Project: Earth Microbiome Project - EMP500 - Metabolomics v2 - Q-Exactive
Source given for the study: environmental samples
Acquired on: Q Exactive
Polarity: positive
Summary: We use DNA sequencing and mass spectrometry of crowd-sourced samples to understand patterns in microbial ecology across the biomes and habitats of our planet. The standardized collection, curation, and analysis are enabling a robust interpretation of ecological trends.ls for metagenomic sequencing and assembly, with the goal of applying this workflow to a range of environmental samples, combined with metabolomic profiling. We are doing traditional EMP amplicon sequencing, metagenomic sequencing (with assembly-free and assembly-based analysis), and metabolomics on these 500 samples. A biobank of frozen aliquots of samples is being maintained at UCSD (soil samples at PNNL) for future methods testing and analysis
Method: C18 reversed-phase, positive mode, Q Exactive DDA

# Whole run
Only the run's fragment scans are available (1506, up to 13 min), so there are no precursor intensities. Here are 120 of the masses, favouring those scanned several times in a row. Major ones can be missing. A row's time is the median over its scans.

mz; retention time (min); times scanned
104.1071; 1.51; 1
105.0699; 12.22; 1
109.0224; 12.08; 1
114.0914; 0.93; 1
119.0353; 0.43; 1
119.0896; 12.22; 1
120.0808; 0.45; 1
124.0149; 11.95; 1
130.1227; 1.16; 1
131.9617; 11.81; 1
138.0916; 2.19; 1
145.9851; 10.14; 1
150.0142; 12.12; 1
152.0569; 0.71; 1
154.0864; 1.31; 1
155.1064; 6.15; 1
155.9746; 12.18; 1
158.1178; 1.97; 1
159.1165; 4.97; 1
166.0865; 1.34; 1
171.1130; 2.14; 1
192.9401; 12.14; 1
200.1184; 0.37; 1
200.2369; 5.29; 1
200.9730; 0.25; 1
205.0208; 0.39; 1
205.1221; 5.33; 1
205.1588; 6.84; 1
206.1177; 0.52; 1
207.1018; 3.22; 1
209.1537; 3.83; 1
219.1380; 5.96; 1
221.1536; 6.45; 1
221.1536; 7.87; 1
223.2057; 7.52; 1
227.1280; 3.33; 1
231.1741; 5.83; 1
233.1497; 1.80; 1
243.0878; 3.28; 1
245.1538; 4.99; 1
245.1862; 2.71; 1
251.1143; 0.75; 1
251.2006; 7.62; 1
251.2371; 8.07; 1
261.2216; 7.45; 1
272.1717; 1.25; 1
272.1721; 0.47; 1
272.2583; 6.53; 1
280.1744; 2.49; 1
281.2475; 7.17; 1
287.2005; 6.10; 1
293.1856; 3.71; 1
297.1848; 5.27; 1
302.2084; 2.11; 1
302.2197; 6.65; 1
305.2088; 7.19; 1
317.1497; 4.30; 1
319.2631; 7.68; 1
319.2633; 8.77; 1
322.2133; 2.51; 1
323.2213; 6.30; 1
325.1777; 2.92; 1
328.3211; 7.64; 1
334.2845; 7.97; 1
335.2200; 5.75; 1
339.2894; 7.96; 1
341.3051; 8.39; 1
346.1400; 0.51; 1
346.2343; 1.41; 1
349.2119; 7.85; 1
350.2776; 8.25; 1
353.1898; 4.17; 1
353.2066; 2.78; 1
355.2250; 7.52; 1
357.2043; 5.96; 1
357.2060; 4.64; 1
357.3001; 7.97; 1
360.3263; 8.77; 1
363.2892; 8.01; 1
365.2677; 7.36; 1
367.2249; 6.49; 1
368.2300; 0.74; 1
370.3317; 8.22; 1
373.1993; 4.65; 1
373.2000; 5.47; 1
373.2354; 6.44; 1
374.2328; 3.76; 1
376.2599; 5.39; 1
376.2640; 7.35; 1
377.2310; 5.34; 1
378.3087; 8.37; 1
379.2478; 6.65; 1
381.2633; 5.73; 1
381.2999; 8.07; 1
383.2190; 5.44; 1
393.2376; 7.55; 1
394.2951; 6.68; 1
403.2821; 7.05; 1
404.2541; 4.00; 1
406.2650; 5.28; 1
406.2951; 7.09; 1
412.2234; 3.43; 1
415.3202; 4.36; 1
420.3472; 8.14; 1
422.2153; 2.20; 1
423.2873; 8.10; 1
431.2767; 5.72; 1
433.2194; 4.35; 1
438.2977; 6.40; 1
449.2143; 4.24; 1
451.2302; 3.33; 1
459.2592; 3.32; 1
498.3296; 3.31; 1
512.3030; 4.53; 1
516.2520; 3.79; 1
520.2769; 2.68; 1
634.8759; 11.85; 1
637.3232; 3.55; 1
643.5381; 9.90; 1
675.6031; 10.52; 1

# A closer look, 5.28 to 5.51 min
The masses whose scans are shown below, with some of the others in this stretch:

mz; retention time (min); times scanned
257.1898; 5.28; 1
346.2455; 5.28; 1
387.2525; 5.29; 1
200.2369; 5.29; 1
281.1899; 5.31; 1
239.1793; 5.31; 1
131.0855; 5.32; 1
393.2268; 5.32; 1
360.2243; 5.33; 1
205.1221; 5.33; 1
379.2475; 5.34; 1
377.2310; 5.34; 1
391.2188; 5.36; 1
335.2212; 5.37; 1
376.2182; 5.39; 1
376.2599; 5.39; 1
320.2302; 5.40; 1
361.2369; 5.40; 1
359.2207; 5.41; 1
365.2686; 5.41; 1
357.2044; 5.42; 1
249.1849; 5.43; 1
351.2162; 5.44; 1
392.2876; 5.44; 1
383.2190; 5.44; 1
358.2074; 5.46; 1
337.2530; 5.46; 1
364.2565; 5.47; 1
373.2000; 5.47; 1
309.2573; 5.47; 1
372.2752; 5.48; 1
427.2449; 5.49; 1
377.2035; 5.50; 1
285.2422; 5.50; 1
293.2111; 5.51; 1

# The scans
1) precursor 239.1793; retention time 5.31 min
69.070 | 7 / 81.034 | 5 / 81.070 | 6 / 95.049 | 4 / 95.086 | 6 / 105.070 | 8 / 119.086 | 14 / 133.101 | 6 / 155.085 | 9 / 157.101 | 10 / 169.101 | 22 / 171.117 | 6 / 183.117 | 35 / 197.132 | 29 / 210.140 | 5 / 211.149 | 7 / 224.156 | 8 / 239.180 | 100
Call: Ion formula probably C18H23+. Estimated probability 0.77.
Peak formulas, by exact mass: 69.070 = C5H9+; 81.070 = C6H9+; 95.086 = C7H11+; 105.070 = C8H9+; 119.086 = C9H11+; 155.085 = C12H11+ loss of C6H12; 157.101 = C12H13+ loss of C6H10; 169.101 = C13H13+ loss of C5H10; 171.117 = C13H15+ loss of C5H8; 183.117 = C14H15+ loss of C4H8; 197.132 = C15H17+ loss of C3H6; 210.140 = C16H18+•; 211.149 = C16H19+ loss of C2H4; 224.156 = C17H20+•; 239.180 = precursor

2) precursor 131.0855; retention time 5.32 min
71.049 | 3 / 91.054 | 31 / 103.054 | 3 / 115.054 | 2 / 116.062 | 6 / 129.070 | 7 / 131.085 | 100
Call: Composition C10H11+; not identified further. Estimated probability 1.00. Likely class: Benzene and substituted derivatives.
Peak formulas, by exact mass: 91.054 = C7H7+ loss of C3H4; 103.054 = C8H7+ loss of C2H4; 115.054 = C9H7+ loss of CH4; 116.062 = C9H8+•; 131.085 = precursor

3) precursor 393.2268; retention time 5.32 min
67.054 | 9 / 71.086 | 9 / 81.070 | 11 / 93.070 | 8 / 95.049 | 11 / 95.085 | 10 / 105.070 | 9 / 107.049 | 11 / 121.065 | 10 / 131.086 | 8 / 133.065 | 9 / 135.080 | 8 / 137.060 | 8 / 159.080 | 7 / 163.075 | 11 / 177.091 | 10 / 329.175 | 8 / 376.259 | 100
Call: Ion formula probably C22H33O6+. Some main peaks are unassigned, so the spectrum may be mixed.

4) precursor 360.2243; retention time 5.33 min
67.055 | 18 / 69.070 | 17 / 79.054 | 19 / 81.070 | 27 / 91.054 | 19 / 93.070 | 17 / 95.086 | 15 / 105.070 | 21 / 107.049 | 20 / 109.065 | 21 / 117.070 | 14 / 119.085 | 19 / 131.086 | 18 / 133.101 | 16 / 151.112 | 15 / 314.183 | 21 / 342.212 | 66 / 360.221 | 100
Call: Ion formula probably C22H31O4+. What was isolated is the M+1 isotope of that ion. Estimated probability 0.84.

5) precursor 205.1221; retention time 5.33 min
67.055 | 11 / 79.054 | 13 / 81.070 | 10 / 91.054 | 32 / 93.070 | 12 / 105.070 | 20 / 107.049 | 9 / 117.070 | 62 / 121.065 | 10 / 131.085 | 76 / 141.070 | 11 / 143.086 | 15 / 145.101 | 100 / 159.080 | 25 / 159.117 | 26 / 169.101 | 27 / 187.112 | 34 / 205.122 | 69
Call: Composition C13H17O2+; not identified further. Estimated probability 1.00.
Peak formulas, by exact mass: 67.055 = C5H7+; 79.054 = C6H7+; 81.070 = C6H9+; 91.054 = C7H7+; 93.070 = C7H9+; 105.070 = C8H9+; 107.049 = C7H7O+ loss of C6H10O; 117.070 = C9H9+ loss of C4H8O2; 121.065 = C8H9O+ loss of C5H8O; 131.085 = C10H11+ loss of C3H6O2; 141.070 = C11H9+; 143.086 = C11H11+ loss of C2H6O2; 145.101 = C11H13+ loss of C2H4O2; 159.080 = C11H11O+ loss of C2H6O; 159.117 = C12H15+ loss of CH2O2; 169.101 = C13H13+ loss of 2 H2O; 187.112 = C13H15O+ loss of H2O; 205.122 = precursor

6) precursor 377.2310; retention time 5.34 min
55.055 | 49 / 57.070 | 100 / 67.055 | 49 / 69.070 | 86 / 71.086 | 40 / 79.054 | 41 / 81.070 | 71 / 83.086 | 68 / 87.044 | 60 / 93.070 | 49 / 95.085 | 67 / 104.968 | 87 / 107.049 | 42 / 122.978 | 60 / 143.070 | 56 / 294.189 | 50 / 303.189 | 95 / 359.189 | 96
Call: Ion formula probably C22H33O5+. This ion alone may not settle the call. Estimated probability 0.77.
Peak formulas, by exact mass: 55.055 = C4H7+; 57.070 = C4H9+; 67.055 = C5H7+; 69.070 = C5H9+; 71.086 = C5H11+; 79.054 = C6H7+; 81.070 = C6H9+; 83.086 = C6H11+; 87.044 = C4H7O2+; 93.070 = C7H9+; 95.085 = C7H11+; 107.049 = C7H7O+; 143.070 = C7H11O3+

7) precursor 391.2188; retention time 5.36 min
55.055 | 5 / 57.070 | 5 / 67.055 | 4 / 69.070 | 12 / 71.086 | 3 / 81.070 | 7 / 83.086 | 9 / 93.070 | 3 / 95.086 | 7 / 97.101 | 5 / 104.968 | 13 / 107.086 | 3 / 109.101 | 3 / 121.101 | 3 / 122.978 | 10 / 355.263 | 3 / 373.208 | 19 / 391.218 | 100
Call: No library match. Formula: undetermined. Precursor loses H2O to 373.208. Fragments with one fitting formula: 109.101 C8H13+, 107.086 C8H11+, 97.101 C7H13+, 95.086 C7H11+, 93.070 C7H9+, 83.086 C6H11+, 81.070 C6H9+, 71.086 C5H11+, 69.070 C5H9+, 67.055 C5H7+, 57.070 C4H9+, 55.055 C4H7+.

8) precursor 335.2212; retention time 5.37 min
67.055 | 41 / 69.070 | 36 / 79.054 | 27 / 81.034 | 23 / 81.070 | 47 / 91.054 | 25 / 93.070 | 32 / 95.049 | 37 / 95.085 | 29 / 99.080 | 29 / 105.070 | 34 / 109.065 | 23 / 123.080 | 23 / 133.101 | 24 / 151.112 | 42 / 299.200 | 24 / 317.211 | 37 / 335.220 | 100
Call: Composition C20H31O4+; not identified further. Estimated probability 1.00.
Ranked candidates for C20H32O5 [M+H-H2O]+: Thromboxane A2, CCCCCC(O)C=CC1OC2CC(O2)C1CC=CCCCC(=O)O (0.12); PGI2, CCCCCC(O)C=CC1C(O)CC2OC(=CCCCC(=O)O)CC21 (0.03); none of these (0.85)
Peak formulas, by exact mass: 67.055 = C5H7+; 69.070 = C5H9+; 79.054 = C6H7+; 81.034 = C5H5O+; 81.070 = C6H9+; 91.054 = C7H7+; 93.070 = C7H9+; 95.049 = C6H7O+; 95.085 = C7H11+; 99.080 = C6H11O+; 105.070 = C8H9+; 109.065 = C7H9O+; 123.080 = C8H11O+; 151.112 = C10H15O+; 299.200 = C20H27O2+ loss of 2 H2O; 317.211 = C20H29O3+ loss of H2O; 335.220 = precursor

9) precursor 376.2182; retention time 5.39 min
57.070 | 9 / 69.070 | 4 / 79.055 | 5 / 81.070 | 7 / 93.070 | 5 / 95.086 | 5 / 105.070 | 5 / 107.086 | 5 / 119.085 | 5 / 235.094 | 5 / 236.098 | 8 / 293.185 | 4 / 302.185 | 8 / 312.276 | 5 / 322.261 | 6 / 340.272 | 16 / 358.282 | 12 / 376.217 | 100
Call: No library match. Formula: undetermined. Fragments with one fitting formula: 119.085 C9H11+, 107.086 C8H11+, 105.070 C8H9+, 95.086 C7H11+, 93.070 C7H9+, 81.070 C6H9+, 79.055 C6H7+, 69.070 C5H9+, 57.070 C4H9+.

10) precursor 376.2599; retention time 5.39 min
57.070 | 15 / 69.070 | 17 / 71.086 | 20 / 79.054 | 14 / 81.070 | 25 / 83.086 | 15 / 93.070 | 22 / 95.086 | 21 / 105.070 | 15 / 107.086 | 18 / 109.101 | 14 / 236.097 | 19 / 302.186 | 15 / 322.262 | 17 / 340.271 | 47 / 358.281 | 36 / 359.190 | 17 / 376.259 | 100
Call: Ion formula probably C21H34N3O3+. This scan alone may not settle the call. Estimated probability 0.70.
Peak formulas, by exact mass: 57.070 = C4H9+; 69.070 = C5H9+; 71.086 = C5H11+; 79.054 = C6H7+; 81.070 = C6H9+; 83.086 = C6H11+; 93.070 = C7H9+; 95.086 = C7H11+; 105.070 = C8H9+; 107.086 = C8H11+; 109.101 = C8H13+; 302.186 = C17H24N3O2+ loss of C4H10O; 322.262 = C19H34N2O2+•; 376.259 = precursor

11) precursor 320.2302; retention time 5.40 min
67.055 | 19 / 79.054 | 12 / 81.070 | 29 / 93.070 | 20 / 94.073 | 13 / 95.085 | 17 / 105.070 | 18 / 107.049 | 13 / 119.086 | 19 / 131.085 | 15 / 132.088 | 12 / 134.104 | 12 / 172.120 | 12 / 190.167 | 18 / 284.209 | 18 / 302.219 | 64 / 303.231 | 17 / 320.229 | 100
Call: Composition C20H31O3+; not identified further. What was isolated is the M+1 isotope of that ion. Estimated probability 0.98.

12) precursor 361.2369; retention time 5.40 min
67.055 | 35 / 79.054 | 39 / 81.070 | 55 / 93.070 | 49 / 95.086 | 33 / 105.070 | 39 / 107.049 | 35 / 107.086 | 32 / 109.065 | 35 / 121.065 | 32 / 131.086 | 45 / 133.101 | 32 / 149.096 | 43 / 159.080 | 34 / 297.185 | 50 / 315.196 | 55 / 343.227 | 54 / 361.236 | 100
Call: Composition C22H33O4+; not identified further. Estimated probability 0.99.
Peak formulas, by exact mass: 67.055 = C5H7+; 79.054 = C6H7+; 81.070 = C6H9+; 93.070 = C7H9+; 95.086 = C7H11+; 105.070 = C8H9+; 107.049 = C7H7O+; 107.086 = C8H11+; 109.065 = C7H9O+; 121.065 = C8H9O+; 131.086 = C10H11+; 149.096 = C10H13O+; 159.080 = C11H11O+; 297.185 = C20H25O2+; 315.196 = C20H27O3+ loss of C2H6O; 343.227 = C22H31O3+ loss of H2O; 361.236 = precursor

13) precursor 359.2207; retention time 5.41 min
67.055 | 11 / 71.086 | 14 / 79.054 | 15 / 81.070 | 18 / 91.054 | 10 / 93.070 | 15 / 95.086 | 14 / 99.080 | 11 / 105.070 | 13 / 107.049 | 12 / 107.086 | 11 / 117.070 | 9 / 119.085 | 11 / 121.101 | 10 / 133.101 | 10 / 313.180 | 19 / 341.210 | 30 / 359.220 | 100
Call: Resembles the [M+H]+ spectrum of Bufarenogin (CC12CCC(O)CC1CCC1C2C(=O)C(O)C2(C)C(c3ccc(=O)oc3)CCC12O, m/z 417.2272); the precursor differs by -C2H2O2. 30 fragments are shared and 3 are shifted. Likely C22H30O4, observed as [M+H]+. The link is tentative.
Peak formulas, by exact mass: 67.055 = C5H7+; 79.054 = C6H7+; 81.070 = C6H9+; 91.054 = C7H7+; 93.070 = C7H9+; 95.086 = C7H11+; 105.070 = C8H9+; 107.049 = C7H7O+; 107.086 = C8H11+; 117.070 = C9H9+; 119.085 = C9H11+; 341.210 = C22H29O3+ loss of H2O; 359.220 = precursor

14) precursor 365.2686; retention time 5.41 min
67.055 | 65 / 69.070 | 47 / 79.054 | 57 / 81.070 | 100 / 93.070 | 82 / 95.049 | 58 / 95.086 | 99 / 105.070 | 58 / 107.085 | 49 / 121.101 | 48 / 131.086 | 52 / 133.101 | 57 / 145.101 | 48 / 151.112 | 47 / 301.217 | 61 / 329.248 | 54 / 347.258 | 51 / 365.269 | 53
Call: Likely formula C22H36O4 ([M+H]+, ion C22H37O4+). Estimated probability 0.74.
Peak formulas, by exact mass: 67.055 = C5H7+; 69.070 = C5H9+; 79.054 = C6H7+; 81.070 = C6H9+; 93.070 = C7H9+; 95.049 = C6H7O+; 95.086 = C7H11+; 105.070 = C8H9+; 107.085 = C8H11+; 131.086 = C10H11+; 145.101 = C11H13+; 151.112 = C10H15O+; 301.217 = C20H29O2+; 329.248 = C22H33O2+ loss of 2 H2O; 347.258 = C22H35O3+ loss of H2O; 365.269 = precursor

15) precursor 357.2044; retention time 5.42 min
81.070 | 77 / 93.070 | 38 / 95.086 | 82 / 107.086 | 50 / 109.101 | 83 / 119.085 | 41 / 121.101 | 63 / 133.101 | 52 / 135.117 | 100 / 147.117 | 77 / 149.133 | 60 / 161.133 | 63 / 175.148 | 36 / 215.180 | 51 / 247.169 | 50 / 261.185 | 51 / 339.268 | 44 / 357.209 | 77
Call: Likely formula C20H30O4 ([M+Na]+, ion C20H30NaO4+). Estimated probability 0.78.
Peak formulas, by exact mass: 81.070 = C6H9+; 93.070 = C7H9+; 95.086 = C7H11+; 107.086 = C8H11+; 109.101 = C8H13+; 119.085 = C9H11+; 135.117 = C10H15+; 147.117 = C11H15+; 149.133 = C11H17+; 161.133 = C12H17+; 175.148 = C13H19+; 215.180 = C16H23+; 247.169 = C16H23O2+; 261.185 = C17H25O2+ loss of C3H5NaO2

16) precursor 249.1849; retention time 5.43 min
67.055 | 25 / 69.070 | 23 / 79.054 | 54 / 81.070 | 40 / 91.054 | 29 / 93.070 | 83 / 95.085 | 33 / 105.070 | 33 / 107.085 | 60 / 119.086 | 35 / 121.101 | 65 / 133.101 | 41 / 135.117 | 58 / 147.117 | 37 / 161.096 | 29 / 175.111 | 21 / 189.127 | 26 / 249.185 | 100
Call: Composition C16H25O2+; not identified further. Estimated probability 1.00.
Peak formulas, by exact mass: 67.055 = C5H7+; 69.070 = C5H9+; 79.054 = C6H7+; 81.070 = C6H9+; 91.054 = C7H7+; 93.070 = C7H9+; 95.085 = C7H11+; 105.070 = C8H9+; 107.085 = C8H11+; 119.086 = C9H11+; 135.117 = C10H15+; 147.117 = C11H15+; 161.096 = C11H13O+ loss of C5H12O; 175.111 = C12H15O+ loss of C4H10O; 189.127 = C13H17O+ loss of C3H8O; 249.185 = precursor

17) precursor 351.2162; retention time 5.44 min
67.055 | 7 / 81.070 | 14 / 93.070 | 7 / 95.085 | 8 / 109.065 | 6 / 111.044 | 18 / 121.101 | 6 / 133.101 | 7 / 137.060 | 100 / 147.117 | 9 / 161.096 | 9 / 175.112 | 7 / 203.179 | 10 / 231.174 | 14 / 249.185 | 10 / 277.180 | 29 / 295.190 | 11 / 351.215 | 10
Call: Composition C20H31O5+; not identified further. Estimated probability 0.99.
Peak formulas, by exact mass: 67.055 = C5H7+; 81.070 = C6H9+; 93.070 = C7H9+; 95.085 = C7H11+; 109.065 = C7H9O+; 111.044 = C6H7O2+; 137.060 = C8H9O2+; 147.117 = C11H15+; 161.096 = C11H13O+; 175.112 = C12H15O+; 203.179 = C15H23+; 231.174 = C16H23O+; 249.185 = C16H25O2+; 277.180 = C17H25O3+ loss of C3H6O2; 295.190 = C17H27O4+ loss of C3H4O; 351.215 = precursor

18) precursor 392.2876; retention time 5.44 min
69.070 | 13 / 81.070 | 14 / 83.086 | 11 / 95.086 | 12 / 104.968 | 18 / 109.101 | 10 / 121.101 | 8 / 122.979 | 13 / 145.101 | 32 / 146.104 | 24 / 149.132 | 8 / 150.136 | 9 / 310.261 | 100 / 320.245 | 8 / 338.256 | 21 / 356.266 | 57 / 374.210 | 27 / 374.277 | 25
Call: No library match. Formula: undetermined. Precursor loses H2O to 374.277, 2 H2O to 356.266, 3 H2O to 338.256. Fragments with one fitting formula: 149.132 C11H17+, 145.101 C11H13+, 109.101 C8H13+, 95.086 C7H11+, 83.086 C6H11+, 81.070 C6H9+, 69.070 C5H9+.

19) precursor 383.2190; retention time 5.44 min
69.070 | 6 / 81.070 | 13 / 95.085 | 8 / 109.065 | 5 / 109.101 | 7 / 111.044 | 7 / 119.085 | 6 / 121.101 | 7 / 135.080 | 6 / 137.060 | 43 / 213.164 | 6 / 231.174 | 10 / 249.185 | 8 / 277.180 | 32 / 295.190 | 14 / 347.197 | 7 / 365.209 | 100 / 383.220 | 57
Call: [M+Na]+ of C22H32O4; a weak lead is Iloprost, CC#CCC(C)C(O)C=CC1C(O)CC2CC(=CCCCC(=O)O)CC21 or something close to it. Estimated probability 0.59.
Ranked candidates for C22H32O4 [M+Na]+: Iloprost, CC#CCC(C)C(O)C=CC1C(O)CC2CC(=CCCCC(=O)O)CC21 (0.49); C=C(C)C1CCC(C)=CC1C1C(O)=C(C(=O)O)C(CCCCC)=CC1O (0.10); Cannabigerolic acid, CCCCCc1cc(O)c(CC=C(C)CCC=C(C)C)c(O)c1C(=O)O (0.06); CCCCCCCCC1C2C=CC3(O)C(C(=O)O)=CC(O)C4CC1C2C43 (0.04); none of these (0.31)
Peak formulas, by exact mass: 69.070 = C5H9+; 81.070 = C6H9+; 95.085 = C7H11+; 109.065 = C7H9O+; 109.101 = C8H13+; 111.044 = C6H7O2+; 119.085 = C9H11+; 135.080 = C9H11O+; 137.060 = C8H9O2+; 213.164 = C16H21+; 231.174 = C16H23O+; 249.185 = C16H25O2+; 277.180 = C17H25O3+; 295.190 = C17H27O4+ loss of C5H5Na; 365.209 = C22H30NaO3+ loss of H2O; 383.220 = precursor

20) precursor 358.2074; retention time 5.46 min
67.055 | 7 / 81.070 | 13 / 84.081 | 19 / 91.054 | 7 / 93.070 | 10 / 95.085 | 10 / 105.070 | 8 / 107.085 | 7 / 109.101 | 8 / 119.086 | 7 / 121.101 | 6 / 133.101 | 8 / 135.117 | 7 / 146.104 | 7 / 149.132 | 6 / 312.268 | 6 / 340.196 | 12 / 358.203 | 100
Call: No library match. Tentative formulas, best first: C14H32NO9+ 0.84. If C14H32NO9+: assigned ions: 340.196 C14H30NO8+, 149.132 C11H17+, 135.117 C10H15+, 119.086 C9H11+, 109.101 C8H13+, 107.085 C8H11+, 105.070 C8H9+, 95.085 C7H11+, 93.070 C7H9+, 91.054 C7H7+, 84.081 C5H10N+, 81.070 C6H9+, 67.055 C5H7+. Precursor loses H2O to 340.196.

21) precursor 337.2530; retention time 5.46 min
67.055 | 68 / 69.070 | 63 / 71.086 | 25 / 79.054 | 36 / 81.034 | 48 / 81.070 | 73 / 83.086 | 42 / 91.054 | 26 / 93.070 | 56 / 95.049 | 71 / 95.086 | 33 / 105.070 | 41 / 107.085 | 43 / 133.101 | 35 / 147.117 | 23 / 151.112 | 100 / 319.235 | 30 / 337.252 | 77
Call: Ion formula probably C24H33O+. This scan alone may not settle the call. Estimated probability 0.88.
Peak formulas, by exact mass: 67.055 = C5H7+; 69.070 = C5H9+; 71.086 = C5H11+; 79.054 = C6H7+; 81.034 = C5H5O+; 81.070 = C6H9+; 83.086 = C6H11+; 91.054 = C7H7+; 93.070 = C7H9+; 95.049 = C6H7O+; 95.086 = C7H11+; 105.070 = C8H9+; 107.085 = C8H11+; 147.117 = C11H15+; 151.112 = C10H15O+; 337.252 = precursor

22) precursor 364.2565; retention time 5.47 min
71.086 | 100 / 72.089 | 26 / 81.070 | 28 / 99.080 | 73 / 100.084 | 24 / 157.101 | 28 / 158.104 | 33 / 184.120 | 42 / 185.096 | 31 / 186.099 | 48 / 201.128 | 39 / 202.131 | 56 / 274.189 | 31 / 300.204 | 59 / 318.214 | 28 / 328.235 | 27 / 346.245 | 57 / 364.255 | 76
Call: Ion formula probably C22H35O4+. What was isolated is the M+1 isotope of that ion.

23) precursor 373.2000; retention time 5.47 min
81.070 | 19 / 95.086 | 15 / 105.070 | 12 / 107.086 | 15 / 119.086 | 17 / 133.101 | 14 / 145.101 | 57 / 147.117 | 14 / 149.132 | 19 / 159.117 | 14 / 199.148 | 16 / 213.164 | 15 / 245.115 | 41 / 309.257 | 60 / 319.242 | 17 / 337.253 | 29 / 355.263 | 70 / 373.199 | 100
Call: Likely formula C20H30O5 ([M+Na]+, ion C20H30NaO5+). This scan alone may not settle the call. Estimated probability 0.80.
Peak formulas, by exact mass: 81.070 = C6H9+; 95.086 = C7H11+; 105.070 = C8H9+; 107.086 = C8H11+; 119.086 = C9H11+; 145.101 = C11H13+; 147.117 = C11H15+; 149.132 = C11H17+; 159.117 = C12H15+; 199.148 = C15H19+; 213.164 = C16H21+; 245.115 = C13H18NaO3+; 373.199 = precursor

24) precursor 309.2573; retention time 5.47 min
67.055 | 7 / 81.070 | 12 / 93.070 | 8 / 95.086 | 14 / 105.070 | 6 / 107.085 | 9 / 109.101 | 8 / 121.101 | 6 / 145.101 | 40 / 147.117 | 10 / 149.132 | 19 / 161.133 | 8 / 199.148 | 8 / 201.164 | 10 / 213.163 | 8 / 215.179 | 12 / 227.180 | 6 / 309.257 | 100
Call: Ion formula probably C23H33+. The call may need more than this one scan. Estimated probability 0.57.
Peak formulas, by exact mass: 67.055 = C5H7+; 81.070 = C6H9+; 93.070 = C7H9+; 95.086 = C7H11+; 105.070 = C8H9+; 107.085 = C8H11+; 109.101 = C8H13+; 145.101 = C11H13+; 147.117 = C11H15+; 149.132 = C11H17+; 161.133 = C12H17+; 199.148 = C15H19+; 201.164 = C15H21+; 213.163 = C16H21+ loss of C7H12; 215.179 = C16H23+ loss of C7H10; 227.180 = C17H23+ loss of C6H10; 309.257 = precursor

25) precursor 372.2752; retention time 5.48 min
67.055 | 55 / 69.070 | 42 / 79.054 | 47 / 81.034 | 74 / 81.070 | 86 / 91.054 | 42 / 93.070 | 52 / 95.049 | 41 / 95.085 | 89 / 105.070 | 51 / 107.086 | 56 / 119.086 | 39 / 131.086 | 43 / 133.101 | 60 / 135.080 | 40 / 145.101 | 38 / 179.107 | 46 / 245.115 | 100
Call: Ion formula probably C20H38NO5+. Estimated probability 0.66.
Peak formulas, by exact mass: 67.055 = C5H7+; 69.070 = C5H9+; 79.054 = C6H7+; 81.034 = C5H5O+; 81.070 = C6H9+; 91.054 = C7H7+; 93.070 = C7H9+; 95.049 = C6H7O+; 95.085 = C7H11+; 105.070 = C8H9+; 107.086 = C8H11+; 119.086 = C9H11+; 131.086 = C10H11+; 135.080 = C9H11O+; 145.101 = C11H13+; 179.107 = C11H15O2+

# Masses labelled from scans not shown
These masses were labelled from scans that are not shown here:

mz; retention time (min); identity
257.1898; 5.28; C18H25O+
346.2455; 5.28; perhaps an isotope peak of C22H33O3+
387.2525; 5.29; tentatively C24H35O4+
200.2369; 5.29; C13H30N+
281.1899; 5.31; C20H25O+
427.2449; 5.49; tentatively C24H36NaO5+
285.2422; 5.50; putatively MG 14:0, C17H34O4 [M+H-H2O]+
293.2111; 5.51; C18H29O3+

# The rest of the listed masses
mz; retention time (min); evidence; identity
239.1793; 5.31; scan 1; tentatively C18H23+
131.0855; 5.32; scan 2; C10H11+
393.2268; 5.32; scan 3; tentatively C22H33O6+ (the spectrum may be mixed)
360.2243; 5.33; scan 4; perhaps an isotope peak of C22H31O4+
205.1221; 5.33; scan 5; C13H17O2+
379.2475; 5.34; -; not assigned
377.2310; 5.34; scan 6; tentatively C22H33O5+
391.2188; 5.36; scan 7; not assigned
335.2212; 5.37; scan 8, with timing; probably [M+H]+ of the molecule that gives 357.2044 (C20H30O4)
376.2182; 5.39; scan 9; not assigned
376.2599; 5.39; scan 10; tentatively C21H34N3O3+
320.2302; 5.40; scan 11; perhaps an isotope peak of C20H31O3+
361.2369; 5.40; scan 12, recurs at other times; C22H33O4+ (perhaps background, or a peak's tail)
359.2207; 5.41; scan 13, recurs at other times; probably C22H30O4 [M+H]+ (perhaps background, or a peak's tail)
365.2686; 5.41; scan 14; probably C22H36O4 [M+H]+
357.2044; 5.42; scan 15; probably C20H30O4 [M+Na]+
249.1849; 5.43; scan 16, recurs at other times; C16H25O2+ (perhaps background, or a peak's tail)
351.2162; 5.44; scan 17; C20H31O5+
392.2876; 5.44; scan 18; not assigned
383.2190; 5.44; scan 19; tentatively Iloprost or an isomer, C22H32O4 [M+Na]+
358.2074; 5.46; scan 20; not assigned
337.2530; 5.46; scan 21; tentatively C24H33O+
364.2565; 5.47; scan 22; perhaps an isotope peak of C22H35O4+
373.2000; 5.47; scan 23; probably C20H30O5 [M+Na]+
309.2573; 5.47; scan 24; tentatively C23H33+
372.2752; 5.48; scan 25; tentatively C20H38NO5+
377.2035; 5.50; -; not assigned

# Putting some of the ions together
- At 5.42 min, 2 masses probably come from one molecule, C20H30O4: 357.2044 [M+Na]+ and 335.2212 [M+H]+.